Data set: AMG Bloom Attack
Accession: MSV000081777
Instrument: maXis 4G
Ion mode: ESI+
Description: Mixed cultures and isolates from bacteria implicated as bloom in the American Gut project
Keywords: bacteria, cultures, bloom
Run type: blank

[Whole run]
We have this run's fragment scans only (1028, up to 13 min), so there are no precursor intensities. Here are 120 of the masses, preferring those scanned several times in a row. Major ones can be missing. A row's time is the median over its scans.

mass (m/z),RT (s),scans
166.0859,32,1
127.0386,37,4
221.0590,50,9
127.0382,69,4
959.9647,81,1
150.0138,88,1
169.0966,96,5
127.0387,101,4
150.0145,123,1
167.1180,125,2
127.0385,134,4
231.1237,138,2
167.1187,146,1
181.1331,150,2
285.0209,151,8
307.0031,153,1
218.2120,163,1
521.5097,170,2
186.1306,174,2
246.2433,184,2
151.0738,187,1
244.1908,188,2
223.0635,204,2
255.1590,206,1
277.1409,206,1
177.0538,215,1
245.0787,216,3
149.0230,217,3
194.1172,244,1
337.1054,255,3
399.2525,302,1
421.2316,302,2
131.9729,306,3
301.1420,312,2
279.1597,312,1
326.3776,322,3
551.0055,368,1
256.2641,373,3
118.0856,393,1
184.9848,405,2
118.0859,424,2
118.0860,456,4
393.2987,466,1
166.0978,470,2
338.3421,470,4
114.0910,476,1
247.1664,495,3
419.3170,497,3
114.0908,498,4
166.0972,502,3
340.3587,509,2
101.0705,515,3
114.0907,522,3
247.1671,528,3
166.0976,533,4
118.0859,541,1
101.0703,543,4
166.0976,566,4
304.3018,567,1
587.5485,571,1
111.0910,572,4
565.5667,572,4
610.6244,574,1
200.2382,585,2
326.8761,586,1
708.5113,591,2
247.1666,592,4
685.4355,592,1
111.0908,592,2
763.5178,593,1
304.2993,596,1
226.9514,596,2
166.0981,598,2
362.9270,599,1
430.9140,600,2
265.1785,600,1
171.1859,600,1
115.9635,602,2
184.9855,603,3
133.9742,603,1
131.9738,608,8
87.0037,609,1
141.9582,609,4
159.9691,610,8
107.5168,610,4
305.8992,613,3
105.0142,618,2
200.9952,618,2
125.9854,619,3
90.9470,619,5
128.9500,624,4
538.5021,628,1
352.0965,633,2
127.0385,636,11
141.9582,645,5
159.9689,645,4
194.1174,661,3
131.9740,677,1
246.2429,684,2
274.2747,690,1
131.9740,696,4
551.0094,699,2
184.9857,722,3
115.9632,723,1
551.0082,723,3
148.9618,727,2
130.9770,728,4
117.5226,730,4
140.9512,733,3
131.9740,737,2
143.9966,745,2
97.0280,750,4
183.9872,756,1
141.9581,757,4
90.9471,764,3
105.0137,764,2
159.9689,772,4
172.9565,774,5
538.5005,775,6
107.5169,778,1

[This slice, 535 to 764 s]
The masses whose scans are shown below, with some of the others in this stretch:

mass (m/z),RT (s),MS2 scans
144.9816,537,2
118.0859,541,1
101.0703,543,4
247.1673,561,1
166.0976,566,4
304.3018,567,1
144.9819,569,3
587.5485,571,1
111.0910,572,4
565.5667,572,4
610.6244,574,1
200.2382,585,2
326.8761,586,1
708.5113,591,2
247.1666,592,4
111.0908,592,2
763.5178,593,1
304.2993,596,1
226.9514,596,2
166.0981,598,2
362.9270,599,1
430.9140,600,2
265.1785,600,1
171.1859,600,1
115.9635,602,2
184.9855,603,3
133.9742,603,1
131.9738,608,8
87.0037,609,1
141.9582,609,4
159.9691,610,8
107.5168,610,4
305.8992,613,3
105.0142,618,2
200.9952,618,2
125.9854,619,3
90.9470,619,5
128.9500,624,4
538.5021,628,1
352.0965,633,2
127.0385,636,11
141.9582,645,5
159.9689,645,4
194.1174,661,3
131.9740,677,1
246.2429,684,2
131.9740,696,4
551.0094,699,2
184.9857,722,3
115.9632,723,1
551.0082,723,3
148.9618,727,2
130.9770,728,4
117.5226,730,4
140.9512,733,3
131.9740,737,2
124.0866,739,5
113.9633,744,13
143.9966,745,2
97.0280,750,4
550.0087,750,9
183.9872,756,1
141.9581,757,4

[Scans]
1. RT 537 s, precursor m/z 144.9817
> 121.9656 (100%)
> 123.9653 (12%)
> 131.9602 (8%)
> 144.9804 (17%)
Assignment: Reads as inorganic or metal-containing ion.

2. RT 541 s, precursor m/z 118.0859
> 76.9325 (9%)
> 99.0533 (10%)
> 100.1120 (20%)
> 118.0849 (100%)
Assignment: Best ion formula, uncertain: C5H12NO2+. A better scan would help confirm this.

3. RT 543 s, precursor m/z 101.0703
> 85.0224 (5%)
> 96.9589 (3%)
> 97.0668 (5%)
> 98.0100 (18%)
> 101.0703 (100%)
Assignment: Best ion formula, uncertain: C4H9N2O+. A better scan would help confirm this.

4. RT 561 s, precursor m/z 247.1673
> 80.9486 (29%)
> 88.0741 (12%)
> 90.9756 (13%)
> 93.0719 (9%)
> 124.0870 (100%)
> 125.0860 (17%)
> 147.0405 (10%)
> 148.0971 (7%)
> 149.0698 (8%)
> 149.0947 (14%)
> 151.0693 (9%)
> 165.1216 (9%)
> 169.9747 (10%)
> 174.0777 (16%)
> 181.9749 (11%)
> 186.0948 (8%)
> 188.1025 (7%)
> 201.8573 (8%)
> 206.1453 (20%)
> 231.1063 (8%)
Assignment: Best ion formula, uncertain: C11H23N2O4+. A better scan would help confirm this.
Fragment ions: m/z 88.0741 C4H10NO+ (C7H13NO3 lost) | m/z 147.0405 C4H7N2O4+ (C7H16 lost) | m/z 148.0971 C6H14NO3+ (C5H9NO lost) | m/z 149.0698 C8H9N2O+ | m/z 149.0947 C10H13O+ | m/z 151.0693 C4H11N2O4+ (C7H12 lost) | m/z 165.1216 C6H17N2O3+ (C5H6O lost)

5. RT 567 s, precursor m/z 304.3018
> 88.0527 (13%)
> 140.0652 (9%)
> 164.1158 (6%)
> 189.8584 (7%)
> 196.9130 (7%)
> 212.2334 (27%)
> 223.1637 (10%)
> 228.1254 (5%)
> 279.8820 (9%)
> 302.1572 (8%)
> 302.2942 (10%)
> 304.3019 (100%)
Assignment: Ion formula C21H38N+; adduct and structure open. A better scan would help confirm this.

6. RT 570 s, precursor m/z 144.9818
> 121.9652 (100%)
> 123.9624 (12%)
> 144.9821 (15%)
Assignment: Reads as inorganic or metal-containing ion.

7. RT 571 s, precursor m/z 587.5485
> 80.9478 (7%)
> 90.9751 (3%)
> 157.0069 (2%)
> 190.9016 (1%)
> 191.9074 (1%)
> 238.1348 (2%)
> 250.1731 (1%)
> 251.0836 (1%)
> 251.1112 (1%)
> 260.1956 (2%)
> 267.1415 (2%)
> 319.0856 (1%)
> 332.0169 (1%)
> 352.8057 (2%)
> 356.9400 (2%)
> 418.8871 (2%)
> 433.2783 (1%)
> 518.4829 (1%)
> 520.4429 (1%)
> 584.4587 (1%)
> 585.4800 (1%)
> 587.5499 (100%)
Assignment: Ion formula C36H72N2NaO2+; adduct and structure open. Another ion of the same compound would help confirm this.

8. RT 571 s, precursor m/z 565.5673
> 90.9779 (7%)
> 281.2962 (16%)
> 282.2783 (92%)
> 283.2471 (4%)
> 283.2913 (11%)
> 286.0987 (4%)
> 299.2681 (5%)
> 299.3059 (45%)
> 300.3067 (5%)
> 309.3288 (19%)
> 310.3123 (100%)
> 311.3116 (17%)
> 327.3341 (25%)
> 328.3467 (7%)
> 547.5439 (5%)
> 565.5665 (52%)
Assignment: [M+H]+ of C36H72N2O2; probably N-[2-(hexadecanoylamino)ethyl]octadecanamide, CCCCCCCCCCCCCCCCCC(=O)NCCNC(=O)CCCCCCCCCCCCCCC or a near isomer.
Fragment ions: m/z 281.2962 C18H37N2+ | m/z 282.2783 C18H36NO+ | m/z 299.2681 C17H35N2O2+ | m/z 299.3059 C18H39N2O+ | m/z 309.3288 C20H41N2+ | m/z 310.3123 C20H40NO+ | m/z 327.3341 C20H43N2O+ | m/z 565.5665 precursor

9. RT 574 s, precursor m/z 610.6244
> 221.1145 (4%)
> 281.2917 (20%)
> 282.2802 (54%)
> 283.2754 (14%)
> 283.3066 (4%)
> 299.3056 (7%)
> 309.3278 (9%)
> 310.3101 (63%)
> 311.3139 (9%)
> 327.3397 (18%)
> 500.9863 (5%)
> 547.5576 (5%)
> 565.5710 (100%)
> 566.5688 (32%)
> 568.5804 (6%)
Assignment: Best ion formula, uncertain: C38H80N3O2+. Another ion of the same compound would help confirm this.
Fragment ions: m/z 281.2917 C18H37N2+ | m/z 282.2802 C18H36NO+ | m/z 283.2754 C17H35N2O+ | m/z 299.3056 C18H39N2O+ | m/z 309.3278 C20H41N2+ | m/z 310.3101 C20H40NO+ | m/z 547.5576 C36H71N2O+ | m/z 565.5710 C36H73N2O2+ (C2H7N lost) | m/z 568.5804 C35H74N3O2+ (C3H6 lost)

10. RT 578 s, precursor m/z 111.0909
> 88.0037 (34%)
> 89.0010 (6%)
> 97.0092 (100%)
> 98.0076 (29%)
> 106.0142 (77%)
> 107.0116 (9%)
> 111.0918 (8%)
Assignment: Best ion formula, uncertain: C6H11N2+. A better scan would help confirm this. Some main peaks are unassigned, so the spectrum may be mixed.

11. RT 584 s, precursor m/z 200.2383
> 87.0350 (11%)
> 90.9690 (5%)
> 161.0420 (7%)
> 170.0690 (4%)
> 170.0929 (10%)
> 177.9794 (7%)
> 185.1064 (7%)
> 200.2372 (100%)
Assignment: Best ion formula, uncertain: C13H30N+. A better scan would help confirm this.

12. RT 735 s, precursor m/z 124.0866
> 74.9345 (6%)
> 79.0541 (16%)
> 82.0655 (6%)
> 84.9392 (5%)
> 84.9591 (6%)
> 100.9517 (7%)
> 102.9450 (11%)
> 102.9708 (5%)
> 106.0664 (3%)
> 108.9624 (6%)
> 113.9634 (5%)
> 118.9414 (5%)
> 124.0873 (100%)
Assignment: Best ion formula, uncertain: C6H10N3+. A better scan would help confirm this.

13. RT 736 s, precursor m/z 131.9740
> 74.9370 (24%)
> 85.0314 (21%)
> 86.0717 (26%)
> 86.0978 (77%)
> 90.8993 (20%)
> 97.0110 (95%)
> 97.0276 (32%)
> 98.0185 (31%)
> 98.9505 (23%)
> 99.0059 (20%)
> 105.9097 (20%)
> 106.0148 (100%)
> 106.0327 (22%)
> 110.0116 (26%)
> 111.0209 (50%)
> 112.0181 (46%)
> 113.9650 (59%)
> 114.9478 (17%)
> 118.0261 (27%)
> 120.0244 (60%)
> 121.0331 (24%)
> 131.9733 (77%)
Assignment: Mass differences fit NH3 to 114.9478.

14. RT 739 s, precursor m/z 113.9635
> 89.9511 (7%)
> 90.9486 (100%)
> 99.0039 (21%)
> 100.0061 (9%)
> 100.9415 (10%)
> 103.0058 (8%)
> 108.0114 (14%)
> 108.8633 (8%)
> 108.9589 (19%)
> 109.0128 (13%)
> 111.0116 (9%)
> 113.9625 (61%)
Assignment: Reads as inorganic or metal-containing ion.

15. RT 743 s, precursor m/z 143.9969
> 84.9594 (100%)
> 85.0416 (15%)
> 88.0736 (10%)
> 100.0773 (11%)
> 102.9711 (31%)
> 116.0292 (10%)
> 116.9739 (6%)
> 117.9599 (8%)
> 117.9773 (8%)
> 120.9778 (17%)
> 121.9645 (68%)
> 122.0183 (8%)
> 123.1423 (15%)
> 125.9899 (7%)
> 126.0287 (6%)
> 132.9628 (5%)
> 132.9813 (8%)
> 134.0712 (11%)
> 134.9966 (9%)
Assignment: Reads as inorganic or metal-containing ion.

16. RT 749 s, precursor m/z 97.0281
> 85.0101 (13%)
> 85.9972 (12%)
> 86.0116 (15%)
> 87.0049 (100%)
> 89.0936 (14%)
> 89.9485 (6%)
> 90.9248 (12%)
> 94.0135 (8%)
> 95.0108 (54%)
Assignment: Best ion formula, uncertain: C5H5O2+. A better scan would help confirm this. Some main peaks are unassigned, so the spectrum may be mixed.

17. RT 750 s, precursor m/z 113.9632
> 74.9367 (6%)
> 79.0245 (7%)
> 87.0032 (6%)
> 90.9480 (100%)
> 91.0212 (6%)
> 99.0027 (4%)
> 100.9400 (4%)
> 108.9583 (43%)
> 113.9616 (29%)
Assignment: Reads as inorganic or metal-containing ion.

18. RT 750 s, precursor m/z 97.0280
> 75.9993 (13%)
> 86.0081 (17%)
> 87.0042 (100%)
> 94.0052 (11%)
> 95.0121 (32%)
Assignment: Best ion formula, uncertain: C5H5O2+. A better scan would help confirm this.

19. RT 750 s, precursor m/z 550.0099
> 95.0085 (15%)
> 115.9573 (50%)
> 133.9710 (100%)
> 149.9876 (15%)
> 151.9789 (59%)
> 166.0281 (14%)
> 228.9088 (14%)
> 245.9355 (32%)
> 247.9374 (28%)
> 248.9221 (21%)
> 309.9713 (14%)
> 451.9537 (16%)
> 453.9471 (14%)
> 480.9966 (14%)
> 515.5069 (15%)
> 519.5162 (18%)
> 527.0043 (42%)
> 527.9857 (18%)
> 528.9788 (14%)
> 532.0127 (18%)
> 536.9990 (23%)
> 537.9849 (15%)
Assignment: Reads as inorganic or metal-containing ion. A better scan would help confirm this.

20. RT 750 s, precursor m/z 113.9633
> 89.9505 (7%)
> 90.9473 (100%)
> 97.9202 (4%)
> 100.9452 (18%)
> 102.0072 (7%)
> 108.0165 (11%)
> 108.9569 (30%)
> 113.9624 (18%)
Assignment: Reads as inorganic or metal-containing ion.

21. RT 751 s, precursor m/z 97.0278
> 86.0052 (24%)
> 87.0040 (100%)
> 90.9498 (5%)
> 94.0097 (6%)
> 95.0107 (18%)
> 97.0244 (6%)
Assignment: Best ion formula, uncertain: C5H5O2+. A better scan would help confirm this. Some main peaks are unassigned, so the spectrum may be mixed.

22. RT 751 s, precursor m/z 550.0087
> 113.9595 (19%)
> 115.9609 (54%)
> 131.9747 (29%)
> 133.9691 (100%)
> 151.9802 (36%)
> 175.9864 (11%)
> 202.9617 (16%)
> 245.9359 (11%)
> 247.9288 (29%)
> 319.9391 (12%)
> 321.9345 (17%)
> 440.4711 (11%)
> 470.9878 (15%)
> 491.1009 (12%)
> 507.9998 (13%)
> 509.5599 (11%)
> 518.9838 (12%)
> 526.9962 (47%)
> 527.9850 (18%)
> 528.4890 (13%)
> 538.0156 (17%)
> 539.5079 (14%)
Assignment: Reads as inorganic or metal-containing ion. A better scan would help confirm this.

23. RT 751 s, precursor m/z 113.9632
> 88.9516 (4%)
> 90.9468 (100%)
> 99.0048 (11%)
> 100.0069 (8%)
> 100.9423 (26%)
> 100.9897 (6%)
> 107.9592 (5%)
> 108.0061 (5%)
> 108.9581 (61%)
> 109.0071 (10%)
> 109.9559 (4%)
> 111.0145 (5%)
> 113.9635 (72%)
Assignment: Reads as inorganic or metal-containing ion.

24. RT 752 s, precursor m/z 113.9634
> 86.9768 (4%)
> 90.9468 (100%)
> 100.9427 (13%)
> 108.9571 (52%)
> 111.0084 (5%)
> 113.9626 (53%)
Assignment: Reads as inorganic or metal-containing ion.

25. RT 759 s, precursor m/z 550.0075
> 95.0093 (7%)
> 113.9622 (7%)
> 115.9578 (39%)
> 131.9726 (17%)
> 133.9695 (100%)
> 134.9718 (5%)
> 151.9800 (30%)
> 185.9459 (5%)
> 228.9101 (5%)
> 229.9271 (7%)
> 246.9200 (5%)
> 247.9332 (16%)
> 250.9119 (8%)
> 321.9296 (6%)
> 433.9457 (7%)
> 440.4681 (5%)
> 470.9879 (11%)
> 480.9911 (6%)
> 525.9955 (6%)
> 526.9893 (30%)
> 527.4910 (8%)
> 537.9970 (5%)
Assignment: Reads as inorganic or metal-containing ion.

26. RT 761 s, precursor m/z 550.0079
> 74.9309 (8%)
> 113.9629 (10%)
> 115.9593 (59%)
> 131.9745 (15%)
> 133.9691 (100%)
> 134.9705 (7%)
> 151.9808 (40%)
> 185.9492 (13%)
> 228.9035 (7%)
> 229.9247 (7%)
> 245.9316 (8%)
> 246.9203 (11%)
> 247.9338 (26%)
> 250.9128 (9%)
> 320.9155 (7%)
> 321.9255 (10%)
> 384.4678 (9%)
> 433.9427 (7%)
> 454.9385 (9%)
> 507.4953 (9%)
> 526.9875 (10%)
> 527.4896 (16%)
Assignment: Reads as inorganic or metal-containing ion.

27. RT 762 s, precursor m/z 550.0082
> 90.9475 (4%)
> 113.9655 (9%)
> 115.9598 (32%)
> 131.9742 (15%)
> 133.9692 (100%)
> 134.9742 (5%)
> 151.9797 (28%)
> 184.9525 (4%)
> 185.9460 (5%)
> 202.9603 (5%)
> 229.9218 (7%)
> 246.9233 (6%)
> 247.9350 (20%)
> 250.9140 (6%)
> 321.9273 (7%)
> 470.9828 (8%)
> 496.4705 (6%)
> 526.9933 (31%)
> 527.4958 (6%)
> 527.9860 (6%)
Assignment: Reads as inorganic or metal-containing ion.

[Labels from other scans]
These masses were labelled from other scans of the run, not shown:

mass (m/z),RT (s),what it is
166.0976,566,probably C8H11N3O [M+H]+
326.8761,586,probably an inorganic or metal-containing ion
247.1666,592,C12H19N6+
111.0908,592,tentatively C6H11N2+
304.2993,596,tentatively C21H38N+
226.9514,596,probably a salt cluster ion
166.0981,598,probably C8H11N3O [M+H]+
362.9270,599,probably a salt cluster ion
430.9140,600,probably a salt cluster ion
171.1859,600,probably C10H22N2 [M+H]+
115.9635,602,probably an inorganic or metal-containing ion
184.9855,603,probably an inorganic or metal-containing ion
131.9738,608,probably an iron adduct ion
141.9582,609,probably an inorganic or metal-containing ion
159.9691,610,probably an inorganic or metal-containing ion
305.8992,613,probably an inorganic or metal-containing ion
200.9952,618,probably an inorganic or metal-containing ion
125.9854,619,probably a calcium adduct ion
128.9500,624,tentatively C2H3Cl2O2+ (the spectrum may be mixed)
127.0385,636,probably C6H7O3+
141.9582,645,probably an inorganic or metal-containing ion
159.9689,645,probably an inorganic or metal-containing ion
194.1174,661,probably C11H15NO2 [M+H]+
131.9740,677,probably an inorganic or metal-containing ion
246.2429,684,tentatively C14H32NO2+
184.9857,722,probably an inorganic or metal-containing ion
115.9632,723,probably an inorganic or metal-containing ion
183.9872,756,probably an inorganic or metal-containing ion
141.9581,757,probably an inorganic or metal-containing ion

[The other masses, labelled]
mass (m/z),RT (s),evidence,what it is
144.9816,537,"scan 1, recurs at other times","probably an inorganic or metal-containing ion (perhaps background, or a peak's tail)"
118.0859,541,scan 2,tentatively C5H12NO2+
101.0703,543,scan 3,tentatively C4H9N2O+
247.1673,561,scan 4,tentatively C11H23N2O4+
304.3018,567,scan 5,probably C21H38N+
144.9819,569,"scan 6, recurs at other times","probably an inorganic or metal-containing ion (perhaps background, or a peak's tail)"
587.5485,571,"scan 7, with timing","probably [M+Na]+ of the molecule that gives 565.5667 (likely N-[2-(hexadecanoylamino)ethyl]octadecanamide or an isomer), usually a lab contaminant"
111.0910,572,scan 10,tentatively C6H11N2+ (the spectrum may be mixed)
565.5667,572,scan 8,"likely N-[2-(hexadecanoylamino)ethyl]octadecanamide or an isomer, C36H72N2O2 [M+H]+, usually a lab contaminant"
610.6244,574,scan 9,tentatively C38H80N3O2+
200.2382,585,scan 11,tentatively C13H30N+
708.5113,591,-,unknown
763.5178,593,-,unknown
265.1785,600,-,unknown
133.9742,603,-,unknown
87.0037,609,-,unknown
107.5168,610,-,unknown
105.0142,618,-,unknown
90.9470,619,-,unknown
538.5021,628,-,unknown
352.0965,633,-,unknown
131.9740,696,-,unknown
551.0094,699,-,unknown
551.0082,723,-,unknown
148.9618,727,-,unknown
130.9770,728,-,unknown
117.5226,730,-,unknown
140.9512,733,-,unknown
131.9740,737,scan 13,unknown
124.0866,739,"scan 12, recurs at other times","tentatively C6H10N3+ (perhaps background, or a peak's tail)"
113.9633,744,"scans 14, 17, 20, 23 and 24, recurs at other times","probably an inorganic or metal-containing ion (perhaps background, or a peak's tail)"
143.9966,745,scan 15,probably an inorganic or metal-containing ion
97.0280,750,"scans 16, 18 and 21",tentatively C5H5O2+ (the spectrum may be mixed)
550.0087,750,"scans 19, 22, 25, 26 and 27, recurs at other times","probably an inorganic or metal-containing ion (perhaps background, or a peak's tail)"

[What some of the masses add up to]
- At 572 s, 2 masses probably come from one molecule, likely N-[2-(hexadecanoylamino)ethyl]octadecanamide or an isomer (C36H72N2O2), usually a lab contaminant: 565.5667 [M+H]+ and 587.5485 [M+Na]+.